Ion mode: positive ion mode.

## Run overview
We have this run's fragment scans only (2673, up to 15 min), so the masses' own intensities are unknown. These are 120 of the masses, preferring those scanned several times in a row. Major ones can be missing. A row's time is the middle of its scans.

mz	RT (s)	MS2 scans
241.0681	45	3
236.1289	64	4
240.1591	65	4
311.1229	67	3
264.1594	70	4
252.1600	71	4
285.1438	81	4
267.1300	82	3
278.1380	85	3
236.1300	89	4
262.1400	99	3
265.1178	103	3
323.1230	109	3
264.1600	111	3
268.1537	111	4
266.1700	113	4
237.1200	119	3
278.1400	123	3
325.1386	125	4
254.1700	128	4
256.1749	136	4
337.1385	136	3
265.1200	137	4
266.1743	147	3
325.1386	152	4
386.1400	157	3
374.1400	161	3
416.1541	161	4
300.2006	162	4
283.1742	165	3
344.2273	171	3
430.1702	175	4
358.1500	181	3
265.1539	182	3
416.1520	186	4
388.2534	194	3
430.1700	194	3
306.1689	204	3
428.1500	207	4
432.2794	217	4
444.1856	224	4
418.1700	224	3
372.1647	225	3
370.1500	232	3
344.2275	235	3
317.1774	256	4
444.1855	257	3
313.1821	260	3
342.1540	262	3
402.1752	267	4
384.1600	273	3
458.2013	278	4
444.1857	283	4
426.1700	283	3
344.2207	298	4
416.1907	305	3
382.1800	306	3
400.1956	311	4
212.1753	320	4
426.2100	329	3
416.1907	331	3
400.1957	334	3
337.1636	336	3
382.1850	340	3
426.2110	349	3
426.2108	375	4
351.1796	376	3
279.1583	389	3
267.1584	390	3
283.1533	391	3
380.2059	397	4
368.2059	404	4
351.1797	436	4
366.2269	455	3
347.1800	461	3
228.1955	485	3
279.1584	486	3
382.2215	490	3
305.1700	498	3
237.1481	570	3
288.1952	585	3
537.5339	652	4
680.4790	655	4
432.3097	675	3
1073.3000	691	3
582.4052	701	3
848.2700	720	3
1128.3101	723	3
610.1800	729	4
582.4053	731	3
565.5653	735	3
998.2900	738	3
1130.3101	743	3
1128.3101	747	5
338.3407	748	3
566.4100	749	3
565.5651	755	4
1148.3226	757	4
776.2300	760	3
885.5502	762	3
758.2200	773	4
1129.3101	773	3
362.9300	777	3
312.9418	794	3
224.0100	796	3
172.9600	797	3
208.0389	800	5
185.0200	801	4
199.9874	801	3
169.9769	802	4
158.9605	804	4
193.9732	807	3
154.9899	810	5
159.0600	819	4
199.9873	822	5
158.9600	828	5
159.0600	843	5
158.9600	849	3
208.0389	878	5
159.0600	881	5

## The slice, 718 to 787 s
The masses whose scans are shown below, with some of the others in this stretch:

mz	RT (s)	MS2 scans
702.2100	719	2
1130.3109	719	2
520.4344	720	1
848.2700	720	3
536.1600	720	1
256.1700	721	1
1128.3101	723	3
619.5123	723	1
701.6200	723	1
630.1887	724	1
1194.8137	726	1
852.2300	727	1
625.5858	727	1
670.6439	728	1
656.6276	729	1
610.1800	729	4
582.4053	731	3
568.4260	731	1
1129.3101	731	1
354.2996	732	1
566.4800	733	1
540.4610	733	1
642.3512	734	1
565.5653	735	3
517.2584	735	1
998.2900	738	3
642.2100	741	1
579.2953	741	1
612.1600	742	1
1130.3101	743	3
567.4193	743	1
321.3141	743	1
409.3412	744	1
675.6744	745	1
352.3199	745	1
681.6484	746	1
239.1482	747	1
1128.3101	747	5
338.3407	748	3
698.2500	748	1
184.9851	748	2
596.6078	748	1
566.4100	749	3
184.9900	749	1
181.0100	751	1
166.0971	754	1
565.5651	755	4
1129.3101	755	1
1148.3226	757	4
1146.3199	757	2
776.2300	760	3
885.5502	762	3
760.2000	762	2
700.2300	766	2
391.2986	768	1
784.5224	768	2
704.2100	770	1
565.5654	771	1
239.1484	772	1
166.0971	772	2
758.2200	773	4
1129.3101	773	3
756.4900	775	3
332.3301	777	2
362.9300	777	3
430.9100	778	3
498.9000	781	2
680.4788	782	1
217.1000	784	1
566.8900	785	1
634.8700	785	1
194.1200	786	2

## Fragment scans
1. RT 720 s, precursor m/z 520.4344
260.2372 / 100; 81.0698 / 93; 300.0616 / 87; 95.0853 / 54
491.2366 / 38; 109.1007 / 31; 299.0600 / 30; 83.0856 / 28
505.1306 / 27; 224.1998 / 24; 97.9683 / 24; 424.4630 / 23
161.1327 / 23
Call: Assigned ions: 260.2372 C18H30N+, 224.1998 C14H26NO+, 109.1007 C8H13+, 95.0853 C7H11+, 83.0856 C6H11+, 81.0698 C6H9+. Ion formula probably C32H58NO4+. Estimated probability 0.78.

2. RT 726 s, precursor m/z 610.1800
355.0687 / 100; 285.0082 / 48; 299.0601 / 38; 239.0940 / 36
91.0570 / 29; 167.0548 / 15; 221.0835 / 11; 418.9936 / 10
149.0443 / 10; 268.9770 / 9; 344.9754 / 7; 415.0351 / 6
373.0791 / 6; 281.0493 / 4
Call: Likely siloxane background ion. Estimated probability 0.95.

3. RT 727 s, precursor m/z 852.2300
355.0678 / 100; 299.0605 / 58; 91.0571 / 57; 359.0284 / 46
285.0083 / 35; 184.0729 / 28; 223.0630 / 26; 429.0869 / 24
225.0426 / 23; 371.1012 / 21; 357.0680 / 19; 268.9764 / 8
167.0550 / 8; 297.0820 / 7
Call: Likely siloxane background ion. Estimated probability 0.95.

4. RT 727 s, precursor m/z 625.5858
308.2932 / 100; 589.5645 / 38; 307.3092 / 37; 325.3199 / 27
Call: Tentatively CCCCCCC(O)CCCCCCCCCCC(=O)NCCNC(=O)CCCCCCCCCCC(O)CCCCCC or a related isomer (C38H76N2O4, [M+H]+). Estimated probability 0.55. Class: Fatty Acyls.

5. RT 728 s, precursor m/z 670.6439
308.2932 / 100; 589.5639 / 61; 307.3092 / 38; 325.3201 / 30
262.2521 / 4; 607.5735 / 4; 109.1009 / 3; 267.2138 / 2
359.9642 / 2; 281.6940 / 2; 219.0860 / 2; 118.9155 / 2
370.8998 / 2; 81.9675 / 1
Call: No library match. Candidate ion formulas, none certain: C40H84N3O4+ 0.10.

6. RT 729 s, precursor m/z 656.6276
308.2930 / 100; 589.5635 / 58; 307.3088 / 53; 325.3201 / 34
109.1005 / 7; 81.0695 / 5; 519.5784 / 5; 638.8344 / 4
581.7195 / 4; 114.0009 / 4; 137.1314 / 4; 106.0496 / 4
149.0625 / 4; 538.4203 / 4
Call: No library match. Formula: undetermined. Small ions: 109.1005 C8H13+, 81.0695 C6H9+.

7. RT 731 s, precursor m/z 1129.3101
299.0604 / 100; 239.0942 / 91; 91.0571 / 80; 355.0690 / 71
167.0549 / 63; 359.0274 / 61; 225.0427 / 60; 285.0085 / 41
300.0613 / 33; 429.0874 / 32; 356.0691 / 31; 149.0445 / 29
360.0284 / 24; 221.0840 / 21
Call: Likely siloxane background ion. Estimated probability 0.95.

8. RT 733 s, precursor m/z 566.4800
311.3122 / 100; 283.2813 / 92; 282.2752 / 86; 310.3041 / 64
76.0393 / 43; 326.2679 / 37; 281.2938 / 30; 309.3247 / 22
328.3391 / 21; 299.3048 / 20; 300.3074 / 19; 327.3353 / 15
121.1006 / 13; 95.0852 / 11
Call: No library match. Formula: undetermined. Small ions: 95.0852 C7H11+, 76.0393 C2H6NO2+.

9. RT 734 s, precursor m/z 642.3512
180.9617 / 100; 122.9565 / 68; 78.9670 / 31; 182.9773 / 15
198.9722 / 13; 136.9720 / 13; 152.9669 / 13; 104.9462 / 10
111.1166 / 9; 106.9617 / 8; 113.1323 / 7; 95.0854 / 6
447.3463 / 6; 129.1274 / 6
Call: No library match. Formula: undetermined. Small ions: 129.1274 C8H17O+, 113.1323 C8H17+, 111.1166 C8H15+, 95.0854 C7H11+.

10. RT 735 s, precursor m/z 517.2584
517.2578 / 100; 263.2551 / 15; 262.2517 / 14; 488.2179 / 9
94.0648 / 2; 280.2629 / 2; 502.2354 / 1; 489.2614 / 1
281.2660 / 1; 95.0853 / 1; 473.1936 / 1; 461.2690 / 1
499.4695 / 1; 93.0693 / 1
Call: Peaks explained: 489.2614 C32H33N4O+, 94.0648 C6H8N+. Ion formula probably C33H33N4O2+.

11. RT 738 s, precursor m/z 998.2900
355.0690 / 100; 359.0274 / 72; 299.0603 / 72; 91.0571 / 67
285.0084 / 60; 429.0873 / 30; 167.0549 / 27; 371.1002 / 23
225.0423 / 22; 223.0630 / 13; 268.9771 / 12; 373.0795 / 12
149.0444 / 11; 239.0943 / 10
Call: Likely siloxane background ion. Estimated probability 0.95.

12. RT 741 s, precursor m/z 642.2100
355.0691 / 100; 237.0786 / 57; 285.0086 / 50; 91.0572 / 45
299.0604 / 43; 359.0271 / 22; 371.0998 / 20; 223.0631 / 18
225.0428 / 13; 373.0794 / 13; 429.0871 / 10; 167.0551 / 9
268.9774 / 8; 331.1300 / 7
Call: Likely siloxane background ion. Estimated probability 0.95.

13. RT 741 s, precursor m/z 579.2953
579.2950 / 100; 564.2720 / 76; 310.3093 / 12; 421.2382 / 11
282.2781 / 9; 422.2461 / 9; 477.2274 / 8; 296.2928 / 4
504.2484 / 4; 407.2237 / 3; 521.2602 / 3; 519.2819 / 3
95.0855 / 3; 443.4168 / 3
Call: Likely formula C35H38N4O4 ([M+H]+, ion C35H39N4O4+). Estimated probability 0.89. Class: Tetrapyrroles and derivatives. This scan alone may not settle the call.
Chance of each structure for C35H38N4O4 [M+H]+:
CCC1=C(C)C2=NC1=CC1=C(C)C3=C(O)CC(=C4NC(=C(C)C5=NC(=C2)C(C(C)=O)=C5C)C(C)C4CCC(=O)OC)C3=N1, p=10%
CCC(O)=C1C2=NC(=C1C)C=C1NC(=C3CC(=O)C4=C(C)C(=CC5=NC(=C2)C(C)=C5CC)N=C34)C(CCC(=O)OC)C1C, p=4%
other, p=86%

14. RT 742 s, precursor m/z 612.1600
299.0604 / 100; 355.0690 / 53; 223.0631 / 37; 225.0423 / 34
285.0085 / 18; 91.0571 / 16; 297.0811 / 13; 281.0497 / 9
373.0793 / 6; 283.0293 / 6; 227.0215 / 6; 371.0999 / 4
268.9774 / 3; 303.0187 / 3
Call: Likely siloxane background ion. Estimated probability 0.95.

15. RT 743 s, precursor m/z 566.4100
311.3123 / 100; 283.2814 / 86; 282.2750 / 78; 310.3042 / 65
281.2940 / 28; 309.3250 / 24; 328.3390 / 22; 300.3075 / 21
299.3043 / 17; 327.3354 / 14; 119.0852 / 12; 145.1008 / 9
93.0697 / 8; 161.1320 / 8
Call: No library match. Formula: undetermined. Small ions: 161.1320 C12H17+, 119.0852 C9H11+, 93.0697 C7H9+.

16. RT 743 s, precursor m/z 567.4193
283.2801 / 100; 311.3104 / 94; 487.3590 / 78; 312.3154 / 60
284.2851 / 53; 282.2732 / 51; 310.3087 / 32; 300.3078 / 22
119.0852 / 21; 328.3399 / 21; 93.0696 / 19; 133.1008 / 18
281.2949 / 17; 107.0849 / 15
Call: Ion formula C40H55O2+; adduct and structure open. This scan alone may not settle the call. Some main peaks are unassigned, so the spectrum may be mixed.

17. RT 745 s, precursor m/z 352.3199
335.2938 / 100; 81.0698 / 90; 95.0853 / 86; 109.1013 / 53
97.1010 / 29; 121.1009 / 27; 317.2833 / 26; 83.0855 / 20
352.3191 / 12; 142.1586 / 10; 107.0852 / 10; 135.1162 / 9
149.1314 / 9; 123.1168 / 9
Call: Likely formula C22H38O2 ([M+NH4]+, ion C22H42NO2+). Estimated probability 0.76.

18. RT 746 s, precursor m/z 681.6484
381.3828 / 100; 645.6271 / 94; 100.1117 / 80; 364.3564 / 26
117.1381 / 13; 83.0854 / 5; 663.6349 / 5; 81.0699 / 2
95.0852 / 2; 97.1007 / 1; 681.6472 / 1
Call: Assigned ions: 645.6271 C42H81N2O2+, 381.3828 C24H49N2O+, 364.3564 C24H46NO+, 117.1381 C6H17N2+, 100.1117 C6H14N+, 83.0854 C6H11+. Tentatively CCCCCCC(O)CCCCCCCCCCC(=O)NCCCCCCNC(=O)CCCCCCCCCCC(O)CCCCCC or a related isomer (C42H84N2O4, [M+H]+). Estimated probability 0.59.

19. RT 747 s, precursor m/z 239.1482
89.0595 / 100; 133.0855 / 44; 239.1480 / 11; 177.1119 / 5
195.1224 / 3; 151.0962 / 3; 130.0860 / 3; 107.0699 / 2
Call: Fragments: 177.1119 C8H17O4+, 89.0595 C4H9O2+. [M+H]+ of C10H22O6; probably pentaethylene glycol, OCCOCCOCCOCCOCCO or a near isomer. Estimated probability 0.81.
Chance of each structure for C10H22O6 [M+H]+:
pentaethylene glycol, OCCOCCOCCOCCOCCO, p=45%
other, p=55%

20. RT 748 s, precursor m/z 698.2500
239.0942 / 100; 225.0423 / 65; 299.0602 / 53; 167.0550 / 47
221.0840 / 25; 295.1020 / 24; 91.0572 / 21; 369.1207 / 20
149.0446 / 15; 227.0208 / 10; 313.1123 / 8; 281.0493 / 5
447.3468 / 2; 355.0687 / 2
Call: Likely siloxane background ion. Estimated probability 0.95.

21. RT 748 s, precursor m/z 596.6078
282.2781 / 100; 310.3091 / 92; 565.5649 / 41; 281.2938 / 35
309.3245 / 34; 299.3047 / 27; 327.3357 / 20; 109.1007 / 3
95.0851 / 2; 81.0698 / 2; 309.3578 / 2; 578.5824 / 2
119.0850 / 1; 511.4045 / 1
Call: Assigned product ions: 565.5649 C36H73N2O2+, 310.3091 C20H40NO+, 282.2781 C18H36NO+. Ion formula probably C37H78N3O2+. Estimated probability 0.53.
Chance of each structure for C37H74N2O2 [M+NH4]+:
N-[2-(heptadecanoylamino)ethyl]octadecanamide, CCCCCCCCCCCCCCCCCC(=O)NCCNC(=O)CCCCCCCCCCCCCCCC, p=50%
other, p=50%

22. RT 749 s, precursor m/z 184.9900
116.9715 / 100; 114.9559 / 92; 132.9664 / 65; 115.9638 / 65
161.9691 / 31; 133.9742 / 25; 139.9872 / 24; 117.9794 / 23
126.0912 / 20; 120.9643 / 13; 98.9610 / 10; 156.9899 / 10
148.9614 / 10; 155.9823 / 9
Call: Likely inorganic or metal-containing ion. Estimated probability 0.80.

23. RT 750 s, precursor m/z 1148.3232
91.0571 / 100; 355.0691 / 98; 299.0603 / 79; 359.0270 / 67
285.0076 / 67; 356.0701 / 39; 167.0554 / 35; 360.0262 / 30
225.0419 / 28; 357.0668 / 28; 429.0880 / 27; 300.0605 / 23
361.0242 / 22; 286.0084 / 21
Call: Likely siloxane background ion. Estimated probability 0.95.

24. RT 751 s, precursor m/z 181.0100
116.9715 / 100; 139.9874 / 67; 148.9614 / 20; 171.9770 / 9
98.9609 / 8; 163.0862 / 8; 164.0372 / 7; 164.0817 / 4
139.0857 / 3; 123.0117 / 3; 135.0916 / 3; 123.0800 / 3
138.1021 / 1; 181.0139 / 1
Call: Likely inorganic or metal-containing ion. Estimated probability 0.80.

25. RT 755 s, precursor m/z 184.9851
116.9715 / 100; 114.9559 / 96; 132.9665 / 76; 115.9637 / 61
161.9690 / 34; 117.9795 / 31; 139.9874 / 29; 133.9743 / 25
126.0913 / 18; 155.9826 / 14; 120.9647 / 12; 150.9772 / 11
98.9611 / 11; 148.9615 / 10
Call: Likely inorganic or metal-containing ion. Estimated probability 0.80.

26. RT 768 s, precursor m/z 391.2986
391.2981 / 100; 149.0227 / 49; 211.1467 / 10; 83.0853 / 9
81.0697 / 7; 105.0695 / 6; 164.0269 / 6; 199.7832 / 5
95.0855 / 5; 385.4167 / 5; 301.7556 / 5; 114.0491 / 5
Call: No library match. Formula: undetermined. Small ions: 105.0695 C8H9+, 95.0855 C7H11+, 83.0853 C6H11+, 81.0697 C6H9+.

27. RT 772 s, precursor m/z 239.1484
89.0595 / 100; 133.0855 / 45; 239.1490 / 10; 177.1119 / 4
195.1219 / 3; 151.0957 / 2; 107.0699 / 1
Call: Fragment formulas: 177.1119 C8H17O4+, 89.0595 C4H9O2+. [M+H]+ of C10H22O6; probably pentaethylene glycol, OCCOCCOCCOCCOCCO or a near isomer. Estimated probability 0.81. Class: Organooxygen compounds.
Chance of each structure for C10H22O6 [M+H]+:
pentaethylene glycol, OCCOCCOCCOCCOCCO, p=45%
other, p=55%

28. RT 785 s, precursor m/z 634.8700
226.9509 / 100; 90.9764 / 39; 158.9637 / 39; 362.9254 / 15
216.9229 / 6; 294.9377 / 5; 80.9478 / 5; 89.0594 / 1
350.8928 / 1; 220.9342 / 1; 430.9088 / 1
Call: Likely inorganic or metal-containing ion. Estimated probability 0.80.

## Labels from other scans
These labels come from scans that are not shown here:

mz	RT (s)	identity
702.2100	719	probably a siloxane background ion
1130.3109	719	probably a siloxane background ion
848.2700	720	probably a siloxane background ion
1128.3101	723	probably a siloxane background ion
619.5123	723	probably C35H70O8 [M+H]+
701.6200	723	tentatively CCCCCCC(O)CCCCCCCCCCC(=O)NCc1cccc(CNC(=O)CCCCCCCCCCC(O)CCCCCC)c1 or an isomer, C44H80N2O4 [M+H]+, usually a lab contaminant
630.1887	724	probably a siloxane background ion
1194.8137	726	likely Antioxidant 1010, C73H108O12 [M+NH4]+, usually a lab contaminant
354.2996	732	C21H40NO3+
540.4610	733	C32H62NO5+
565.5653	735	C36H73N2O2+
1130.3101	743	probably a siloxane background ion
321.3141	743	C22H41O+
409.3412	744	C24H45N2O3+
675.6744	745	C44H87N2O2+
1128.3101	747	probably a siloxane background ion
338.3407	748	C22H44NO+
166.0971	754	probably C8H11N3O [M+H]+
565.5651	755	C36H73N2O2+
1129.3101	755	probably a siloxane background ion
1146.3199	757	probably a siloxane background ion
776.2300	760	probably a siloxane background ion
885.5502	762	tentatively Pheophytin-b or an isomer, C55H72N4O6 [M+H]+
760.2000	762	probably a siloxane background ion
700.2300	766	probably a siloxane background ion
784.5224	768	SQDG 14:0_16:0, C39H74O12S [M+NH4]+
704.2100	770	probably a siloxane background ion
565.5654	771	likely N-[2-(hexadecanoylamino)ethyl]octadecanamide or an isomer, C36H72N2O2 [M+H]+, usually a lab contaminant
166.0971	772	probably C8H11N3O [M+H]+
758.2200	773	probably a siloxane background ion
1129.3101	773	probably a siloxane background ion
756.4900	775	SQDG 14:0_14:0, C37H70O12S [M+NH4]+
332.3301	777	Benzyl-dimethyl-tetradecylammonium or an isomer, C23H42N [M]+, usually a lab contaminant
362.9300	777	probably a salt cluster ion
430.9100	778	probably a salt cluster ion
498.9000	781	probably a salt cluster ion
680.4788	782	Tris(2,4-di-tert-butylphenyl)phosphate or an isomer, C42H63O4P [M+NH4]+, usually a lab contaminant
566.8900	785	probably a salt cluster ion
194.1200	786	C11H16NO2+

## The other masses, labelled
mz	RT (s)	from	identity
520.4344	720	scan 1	tentatively C32H58NO4+
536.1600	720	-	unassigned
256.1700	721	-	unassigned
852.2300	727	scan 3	probably a siloxane background ion
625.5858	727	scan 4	tentatively CCCCCCC(O)CCCCCCCCCCC(=O)NCCNC(=O)CCCCCCCCCCC(O)CCCCCC or an isomer, C38H76N2O4 [M+H]+, usually a lab contaminant
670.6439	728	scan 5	unassigned
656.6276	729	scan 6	unassigned
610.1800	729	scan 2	probably a siloxane background ion
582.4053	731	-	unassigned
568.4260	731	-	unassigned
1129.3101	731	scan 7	probably a siloxane background ion
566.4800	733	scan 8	unassigned
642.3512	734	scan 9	unassigned
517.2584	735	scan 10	tentatively C33H33N4O2+
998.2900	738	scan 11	probably a siloxane background ion
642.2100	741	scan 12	probably a siloxane background ion
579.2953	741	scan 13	probably C35H38N4O4 [M+H]+
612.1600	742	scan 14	probably a siloxane background ion
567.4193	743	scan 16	probably C40H55O2+ (the spectrum may be mixed)
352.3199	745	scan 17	probably C22H38O2 [M+NH4]+
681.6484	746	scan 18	tentatively CCCCCCC(O)CCCCCCCCCCC(=O)NCCCCCCNC(=O)CCCCCCCCCCC(O)CCCCCC or an isomer, C42H84N2O4 [M+H]+, usually a lab contaminant
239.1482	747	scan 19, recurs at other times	likely pentaethylene glycol or an isomer, C10H22O6 [M+H]+, usually a lab contaminant (perhaps background, or a peak's tail)
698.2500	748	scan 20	probably a siloxane background ion
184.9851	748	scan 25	probably an inorganic or metal-containing ion
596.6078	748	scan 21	tentatively C37H78N3O2+
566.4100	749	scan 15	unassigned
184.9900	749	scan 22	probably an inorganic or metal-containing ion
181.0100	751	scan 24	probably an inorganic or metal-containing ion
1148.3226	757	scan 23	probably a siloxane background ion
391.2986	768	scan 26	unassigned
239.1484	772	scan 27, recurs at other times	likely pentaethylene glycol or an isomer, C10H22O6 [M+H]+, usually a lab contaminant (perhaps background, or a peak's tail)
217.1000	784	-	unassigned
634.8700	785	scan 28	probably an inorganic or metal-containing ion